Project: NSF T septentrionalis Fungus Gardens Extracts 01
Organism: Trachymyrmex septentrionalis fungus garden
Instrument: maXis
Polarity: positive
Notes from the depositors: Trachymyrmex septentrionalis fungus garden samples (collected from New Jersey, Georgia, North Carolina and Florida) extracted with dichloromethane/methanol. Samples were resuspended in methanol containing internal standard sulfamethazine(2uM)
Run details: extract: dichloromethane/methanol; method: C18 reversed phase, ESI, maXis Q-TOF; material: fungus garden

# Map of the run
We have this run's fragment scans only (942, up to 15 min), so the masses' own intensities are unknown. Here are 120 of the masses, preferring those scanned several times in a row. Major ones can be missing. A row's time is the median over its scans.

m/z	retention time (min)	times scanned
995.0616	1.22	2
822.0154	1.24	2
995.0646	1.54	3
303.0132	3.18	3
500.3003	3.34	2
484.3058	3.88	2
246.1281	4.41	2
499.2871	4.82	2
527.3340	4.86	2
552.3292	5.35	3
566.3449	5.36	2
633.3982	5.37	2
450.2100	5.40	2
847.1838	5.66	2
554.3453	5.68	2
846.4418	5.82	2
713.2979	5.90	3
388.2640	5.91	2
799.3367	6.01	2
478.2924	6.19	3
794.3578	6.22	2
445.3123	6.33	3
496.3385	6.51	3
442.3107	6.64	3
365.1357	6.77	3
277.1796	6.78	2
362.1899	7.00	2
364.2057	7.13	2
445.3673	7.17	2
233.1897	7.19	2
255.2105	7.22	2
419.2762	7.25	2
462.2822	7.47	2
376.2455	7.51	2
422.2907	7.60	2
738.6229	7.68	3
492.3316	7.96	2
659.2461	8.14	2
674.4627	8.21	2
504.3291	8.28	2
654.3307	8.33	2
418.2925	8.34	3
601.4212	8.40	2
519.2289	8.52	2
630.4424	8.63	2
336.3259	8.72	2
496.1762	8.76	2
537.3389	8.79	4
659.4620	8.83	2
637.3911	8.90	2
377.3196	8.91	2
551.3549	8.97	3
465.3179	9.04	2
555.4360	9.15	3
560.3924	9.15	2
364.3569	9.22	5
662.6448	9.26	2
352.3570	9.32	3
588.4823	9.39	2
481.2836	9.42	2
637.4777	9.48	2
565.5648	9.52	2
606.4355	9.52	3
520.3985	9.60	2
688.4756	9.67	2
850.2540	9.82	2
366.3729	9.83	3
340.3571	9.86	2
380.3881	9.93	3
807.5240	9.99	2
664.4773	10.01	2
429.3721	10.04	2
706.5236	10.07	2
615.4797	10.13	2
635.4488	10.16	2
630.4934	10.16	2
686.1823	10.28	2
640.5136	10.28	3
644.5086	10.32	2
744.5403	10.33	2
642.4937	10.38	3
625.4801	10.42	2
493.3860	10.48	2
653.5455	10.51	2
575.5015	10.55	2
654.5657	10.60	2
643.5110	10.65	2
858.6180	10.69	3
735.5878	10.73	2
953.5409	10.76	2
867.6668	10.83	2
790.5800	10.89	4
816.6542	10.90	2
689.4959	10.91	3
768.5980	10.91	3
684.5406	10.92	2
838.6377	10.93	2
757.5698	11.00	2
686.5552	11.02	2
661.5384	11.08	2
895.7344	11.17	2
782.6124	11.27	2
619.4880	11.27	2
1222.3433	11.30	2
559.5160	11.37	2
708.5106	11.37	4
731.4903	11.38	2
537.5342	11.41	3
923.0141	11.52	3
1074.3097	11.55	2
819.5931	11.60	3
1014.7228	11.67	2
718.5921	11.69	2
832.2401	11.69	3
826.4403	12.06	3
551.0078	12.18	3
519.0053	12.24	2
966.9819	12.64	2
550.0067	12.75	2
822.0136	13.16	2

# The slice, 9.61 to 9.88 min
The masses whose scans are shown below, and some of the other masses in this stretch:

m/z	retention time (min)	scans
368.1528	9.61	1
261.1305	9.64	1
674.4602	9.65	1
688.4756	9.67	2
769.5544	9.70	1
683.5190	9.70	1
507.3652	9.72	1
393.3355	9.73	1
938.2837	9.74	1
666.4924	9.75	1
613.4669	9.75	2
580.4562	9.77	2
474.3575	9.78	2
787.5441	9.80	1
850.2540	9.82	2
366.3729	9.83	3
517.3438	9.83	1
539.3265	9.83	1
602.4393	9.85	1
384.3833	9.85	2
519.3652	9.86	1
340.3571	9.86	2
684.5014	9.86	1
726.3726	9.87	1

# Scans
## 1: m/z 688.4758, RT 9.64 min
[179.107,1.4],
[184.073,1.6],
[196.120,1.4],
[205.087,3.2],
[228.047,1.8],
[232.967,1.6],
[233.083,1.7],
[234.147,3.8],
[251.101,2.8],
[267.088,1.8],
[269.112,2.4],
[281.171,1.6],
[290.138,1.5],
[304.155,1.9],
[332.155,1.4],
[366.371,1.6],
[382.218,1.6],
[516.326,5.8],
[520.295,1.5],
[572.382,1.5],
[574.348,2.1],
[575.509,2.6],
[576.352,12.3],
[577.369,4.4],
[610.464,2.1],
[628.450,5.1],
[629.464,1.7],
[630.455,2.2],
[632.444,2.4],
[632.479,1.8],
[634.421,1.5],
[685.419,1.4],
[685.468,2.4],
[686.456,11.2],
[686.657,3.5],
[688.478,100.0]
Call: Tentative composition C38H67NNaO8+. This scan alone may not settle the call.

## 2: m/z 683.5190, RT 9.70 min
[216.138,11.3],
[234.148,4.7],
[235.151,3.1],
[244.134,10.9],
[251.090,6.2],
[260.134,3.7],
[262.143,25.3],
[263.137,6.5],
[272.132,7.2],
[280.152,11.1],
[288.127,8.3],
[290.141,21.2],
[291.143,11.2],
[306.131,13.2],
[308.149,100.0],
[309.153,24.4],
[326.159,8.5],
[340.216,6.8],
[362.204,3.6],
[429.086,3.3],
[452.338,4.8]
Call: Tentative composition C38H71N2O8+. This ion alone may not settle the call.
Fragment ions: 452.338 C26H46NO5+; 326.159 C16H24NO6+; 308.149 C16H22NO5+; 291.143 C13H23O7+; 290.141 C19H18N2O+•; 262.143 C15H20NO3+; 251.090 C13H15O5+; 234.148 C14H20NO2+; 216.138 C14H18NO+

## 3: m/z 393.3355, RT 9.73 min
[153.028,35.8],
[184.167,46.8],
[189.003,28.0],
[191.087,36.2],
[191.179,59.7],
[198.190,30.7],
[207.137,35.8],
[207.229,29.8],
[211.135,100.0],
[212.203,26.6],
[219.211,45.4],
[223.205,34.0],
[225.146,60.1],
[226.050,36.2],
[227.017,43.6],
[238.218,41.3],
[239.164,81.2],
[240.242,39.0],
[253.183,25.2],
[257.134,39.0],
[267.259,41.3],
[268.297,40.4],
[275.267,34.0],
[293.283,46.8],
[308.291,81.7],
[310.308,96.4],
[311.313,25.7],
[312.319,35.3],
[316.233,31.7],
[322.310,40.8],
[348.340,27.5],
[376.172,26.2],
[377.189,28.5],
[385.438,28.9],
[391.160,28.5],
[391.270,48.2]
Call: Tentative composition C25H45O3+.

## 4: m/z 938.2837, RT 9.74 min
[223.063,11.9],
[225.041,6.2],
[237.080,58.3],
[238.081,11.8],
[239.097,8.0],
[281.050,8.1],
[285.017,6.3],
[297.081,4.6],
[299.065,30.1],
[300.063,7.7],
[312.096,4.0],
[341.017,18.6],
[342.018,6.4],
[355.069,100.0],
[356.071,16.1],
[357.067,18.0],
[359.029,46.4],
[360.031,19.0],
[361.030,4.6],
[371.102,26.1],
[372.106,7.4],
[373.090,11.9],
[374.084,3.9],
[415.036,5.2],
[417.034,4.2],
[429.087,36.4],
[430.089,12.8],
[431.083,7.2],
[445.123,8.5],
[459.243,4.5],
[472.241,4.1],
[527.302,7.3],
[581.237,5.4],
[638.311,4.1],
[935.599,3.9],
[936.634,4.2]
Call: Likely siloxane background ion.

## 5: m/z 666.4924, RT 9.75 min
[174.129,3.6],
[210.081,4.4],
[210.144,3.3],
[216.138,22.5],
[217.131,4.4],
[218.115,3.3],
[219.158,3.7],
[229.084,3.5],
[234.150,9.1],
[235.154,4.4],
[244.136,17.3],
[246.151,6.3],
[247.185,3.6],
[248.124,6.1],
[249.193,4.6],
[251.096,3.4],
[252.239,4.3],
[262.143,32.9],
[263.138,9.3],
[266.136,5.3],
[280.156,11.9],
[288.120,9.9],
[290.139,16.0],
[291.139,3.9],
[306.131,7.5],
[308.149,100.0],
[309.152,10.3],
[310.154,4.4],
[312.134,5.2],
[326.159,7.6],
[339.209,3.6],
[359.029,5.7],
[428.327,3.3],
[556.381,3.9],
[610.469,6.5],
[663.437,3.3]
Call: Tentative composition C38H68NO8+. This ion alone may not settle the call.
Fragment ions: 610.469 C35H64NO7+ (loss of C3H4O); 326.159 C16H24NO6+; 308.149 C16H22NO5+; 290.139 C16H20NO4+; 262.143 C15H20NO3+; 234.150 C14H20NO2+; 216.138 C14H18NO+

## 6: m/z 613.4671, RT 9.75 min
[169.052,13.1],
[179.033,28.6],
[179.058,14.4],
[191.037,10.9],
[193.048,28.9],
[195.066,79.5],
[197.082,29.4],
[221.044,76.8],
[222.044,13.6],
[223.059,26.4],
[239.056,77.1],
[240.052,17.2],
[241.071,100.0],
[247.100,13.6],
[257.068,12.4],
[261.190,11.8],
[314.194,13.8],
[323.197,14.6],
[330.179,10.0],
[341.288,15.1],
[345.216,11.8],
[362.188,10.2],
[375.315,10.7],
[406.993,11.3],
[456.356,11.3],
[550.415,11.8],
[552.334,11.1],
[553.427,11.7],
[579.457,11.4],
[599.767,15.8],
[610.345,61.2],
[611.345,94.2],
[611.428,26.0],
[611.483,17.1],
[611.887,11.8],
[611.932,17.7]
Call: Tentative composition C35H65O8+.

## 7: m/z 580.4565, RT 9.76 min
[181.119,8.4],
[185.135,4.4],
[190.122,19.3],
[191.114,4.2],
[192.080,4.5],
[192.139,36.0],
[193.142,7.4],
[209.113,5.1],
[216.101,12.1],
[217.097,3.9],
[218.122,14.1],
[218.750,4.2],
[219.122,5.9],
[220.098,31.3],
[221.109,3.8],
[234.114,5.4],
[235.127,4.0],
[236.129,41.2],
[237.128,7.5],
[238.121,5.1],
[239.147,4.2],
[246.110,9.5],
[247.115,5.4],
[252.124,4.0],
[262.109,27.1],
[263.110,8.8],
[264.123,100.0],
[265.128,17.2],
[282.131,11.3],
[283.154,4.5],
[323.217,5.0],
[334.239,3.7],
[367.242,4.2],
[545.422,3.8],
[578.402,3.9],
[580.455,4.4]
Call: Tentative composition C34H62NO6+. This ion alone may not settle the call.
Fragment ions: 580.455 precursor; 283.154 C15H23O5+; 264.123 C14H18NO4+; 252.124 C13H18NO4+; 237.128 C17H17O+; 236.129 C13H18NO3+; 220.098 C12H14NO3+; 216.101 C13H14NO2+; 192.080 C14H10N+; 190.122 C12H16NO+

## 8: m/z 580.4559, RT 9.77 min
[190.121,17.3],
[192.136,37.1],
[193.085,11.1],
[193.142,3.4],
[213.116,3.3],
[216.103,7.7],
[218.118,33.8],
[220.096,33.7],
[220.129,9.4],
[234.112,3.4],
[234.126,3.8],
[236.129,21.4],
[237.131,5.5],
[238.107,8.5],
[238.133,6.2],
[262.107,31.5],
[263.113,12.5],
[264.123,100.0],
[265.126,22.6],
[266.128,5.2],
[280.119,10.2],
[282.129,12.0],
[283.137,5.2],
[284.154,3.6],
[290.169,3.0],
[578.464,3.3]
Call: Tentative composition C34H62NO6+. This ion alone may not settle the call.
Fragment ions: 280.119 C14H18NO5+; 264.123 C14H18NO4+; 262.107 C14H16NO4+; 238.107 C12H16NO4+; 236.129 C13H18NO3+; 220.096 C12H14NO3+; 218.118 C13H16NO2+; 216.103 C13H14NO2+

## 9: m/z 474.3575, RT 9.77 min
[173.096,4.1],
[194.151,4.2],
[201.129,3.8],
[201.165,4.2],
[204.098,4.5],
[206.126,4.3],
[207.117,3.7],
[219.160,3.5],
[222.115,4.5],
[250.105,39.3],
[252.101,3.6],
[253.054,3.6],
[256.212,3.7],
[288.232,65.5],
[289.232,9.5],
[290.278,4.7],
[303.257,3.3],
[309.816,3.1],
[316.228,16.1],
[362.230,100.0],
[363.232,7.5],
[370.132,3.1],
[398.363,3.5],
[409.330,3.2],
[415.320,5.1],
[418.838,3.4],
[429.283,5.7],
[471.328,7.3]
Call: Tentative composition C29H48NO4+. This scan alone may not settle the call.

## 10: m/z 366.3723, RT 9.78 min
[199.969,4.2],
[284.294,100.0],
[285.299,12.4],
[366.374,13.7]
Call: The ion is C24H48NO+. This scan alone may not settle the call.
Fragment ions: 366.374 precursor; 284.294 C18H38NO+ (loss of C6H10)

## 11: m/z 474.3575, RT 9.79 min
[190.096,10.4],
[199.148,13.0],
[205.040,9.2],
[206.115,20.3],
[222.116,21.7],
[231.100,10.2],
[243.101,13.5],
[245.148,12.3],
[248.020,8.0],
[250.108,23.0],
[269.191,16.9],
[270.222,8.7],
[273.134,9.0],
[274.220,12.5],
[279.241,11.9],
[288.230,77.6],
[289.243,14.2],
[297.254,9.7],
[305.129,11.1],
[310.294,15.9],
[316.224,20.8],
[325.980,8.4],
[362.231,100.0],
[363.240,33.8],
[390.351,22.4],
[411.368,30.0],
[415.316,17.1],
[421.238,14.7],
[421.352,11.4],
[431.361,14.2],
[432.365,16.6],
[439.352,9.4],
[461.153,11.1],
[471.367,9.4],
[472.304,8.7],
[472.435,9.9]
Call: Tentative composition C29H48NO4+.

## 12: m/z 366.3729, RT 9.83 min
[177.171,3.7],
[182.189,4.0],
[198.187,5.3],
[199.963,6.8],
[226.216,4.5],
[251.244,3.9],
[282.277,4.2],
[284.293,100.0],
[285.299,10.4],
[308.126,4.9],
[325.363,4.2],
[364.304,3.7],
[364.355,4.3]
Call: Tentatively N-cyclohexyloctadecanamide, CCCCCCCCCCCCCCCCCC(=O)NC1CCCCC1 or a related isomer (C24H47NO, [M+H]+).
Fragment ions: 284.293 C18H38NO+ (loss of C6H10); 226.216 C14H28NO+

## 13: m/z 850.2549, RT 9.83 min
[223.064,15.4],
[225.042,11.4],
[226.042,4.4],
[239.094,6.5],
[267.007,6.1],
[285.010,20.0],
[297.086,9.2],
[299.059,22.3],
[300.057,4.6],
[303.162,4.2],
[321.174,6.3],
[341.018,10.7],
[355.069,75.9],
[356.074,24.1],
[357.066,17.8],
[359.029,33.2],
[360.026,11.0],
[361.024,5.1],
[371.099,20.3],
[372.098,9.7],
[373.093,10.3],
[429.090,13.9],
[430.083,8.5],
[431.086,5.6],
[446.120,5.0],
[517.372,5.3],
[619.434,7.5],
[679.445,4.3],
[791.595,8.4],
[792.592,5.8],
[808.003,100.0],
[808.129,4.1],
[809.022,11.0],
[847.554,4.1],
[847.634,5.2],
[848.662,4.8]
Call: Likely siloxane background ion.

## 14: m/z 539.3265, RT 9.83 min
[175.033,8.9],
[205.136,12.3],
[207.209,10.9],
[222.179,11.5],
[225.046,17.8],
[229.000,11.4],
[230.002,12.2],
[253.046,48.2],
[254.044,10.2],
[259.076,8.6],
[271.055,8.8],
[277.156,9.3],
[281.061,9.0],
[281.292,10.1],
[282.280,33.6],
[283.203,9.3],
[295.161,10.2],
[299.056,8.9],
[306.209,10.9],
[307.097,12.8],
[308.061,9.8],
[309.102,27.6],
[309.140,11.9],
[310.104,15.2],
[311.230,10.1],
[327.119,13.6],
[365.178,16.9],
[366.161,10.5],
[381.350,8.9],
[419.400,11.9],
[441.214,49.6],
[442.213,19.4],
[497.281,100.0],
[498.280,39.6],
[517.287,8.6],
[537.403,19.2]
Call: The ion is C31H49NaO4P+. This ion alone may not settle the call.

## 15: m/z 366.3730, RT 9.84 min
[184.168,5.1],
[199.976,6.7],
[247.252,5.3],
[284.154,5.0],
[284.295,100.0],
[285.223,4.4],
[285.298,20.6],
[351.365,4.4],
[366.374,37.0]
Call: The ion is C24H48NO+. This scan alone may not settle the call.
Fragment ions: 366.374 precursor; 284.295 C18H38NO+ (loss of C6H10)

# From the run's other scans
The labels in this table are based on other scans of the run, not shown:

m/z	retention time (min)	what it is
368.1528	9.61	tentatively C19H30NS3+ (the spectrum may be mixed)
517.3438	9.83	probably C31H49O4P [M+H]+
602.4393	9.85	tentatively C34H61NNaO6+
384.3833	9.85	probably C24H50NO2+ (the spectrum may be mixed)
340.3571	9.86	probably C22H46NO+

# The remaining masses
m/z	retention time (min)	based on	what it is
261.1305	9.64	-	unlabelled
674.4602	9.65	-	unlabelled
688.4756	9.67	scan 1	tentatively C38H67NNaO8+
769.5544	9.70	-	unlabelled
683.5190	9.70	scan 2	tentatively C38H71N2O8+
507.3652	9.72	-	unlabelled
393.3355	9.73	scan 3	tentatively C25H45O3+
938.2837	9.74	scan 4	probably a siloxane background ion
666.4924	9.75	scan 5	tentatively C38H68NO8+
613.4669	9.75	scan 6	tentatively C35H65O8+
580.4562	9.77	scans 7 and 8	tentatively C34H62NO6+
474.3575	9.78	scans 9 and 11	tentatively C29H48NO4+
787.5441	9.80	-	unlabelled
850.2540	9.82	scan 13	probably a siloxane background ion
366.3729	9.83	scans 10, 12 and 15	tentatively N-cyclohexyloctadecanamide or an isomer, C24H47NO [M+H]+, usually a lab contaminant
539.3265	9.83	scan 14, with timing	probably [M+Na]+ of the molecule that gives 517.3438 (C31H49O4P)
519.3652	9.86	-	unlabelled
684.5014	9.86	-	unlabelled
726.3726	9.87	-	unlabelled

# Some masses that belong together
- At 9.83 min, 2 masses probably come from one molecule, C31H49O4P: 517.3438 [M+H]+ and 539.3265 [M+Na]+.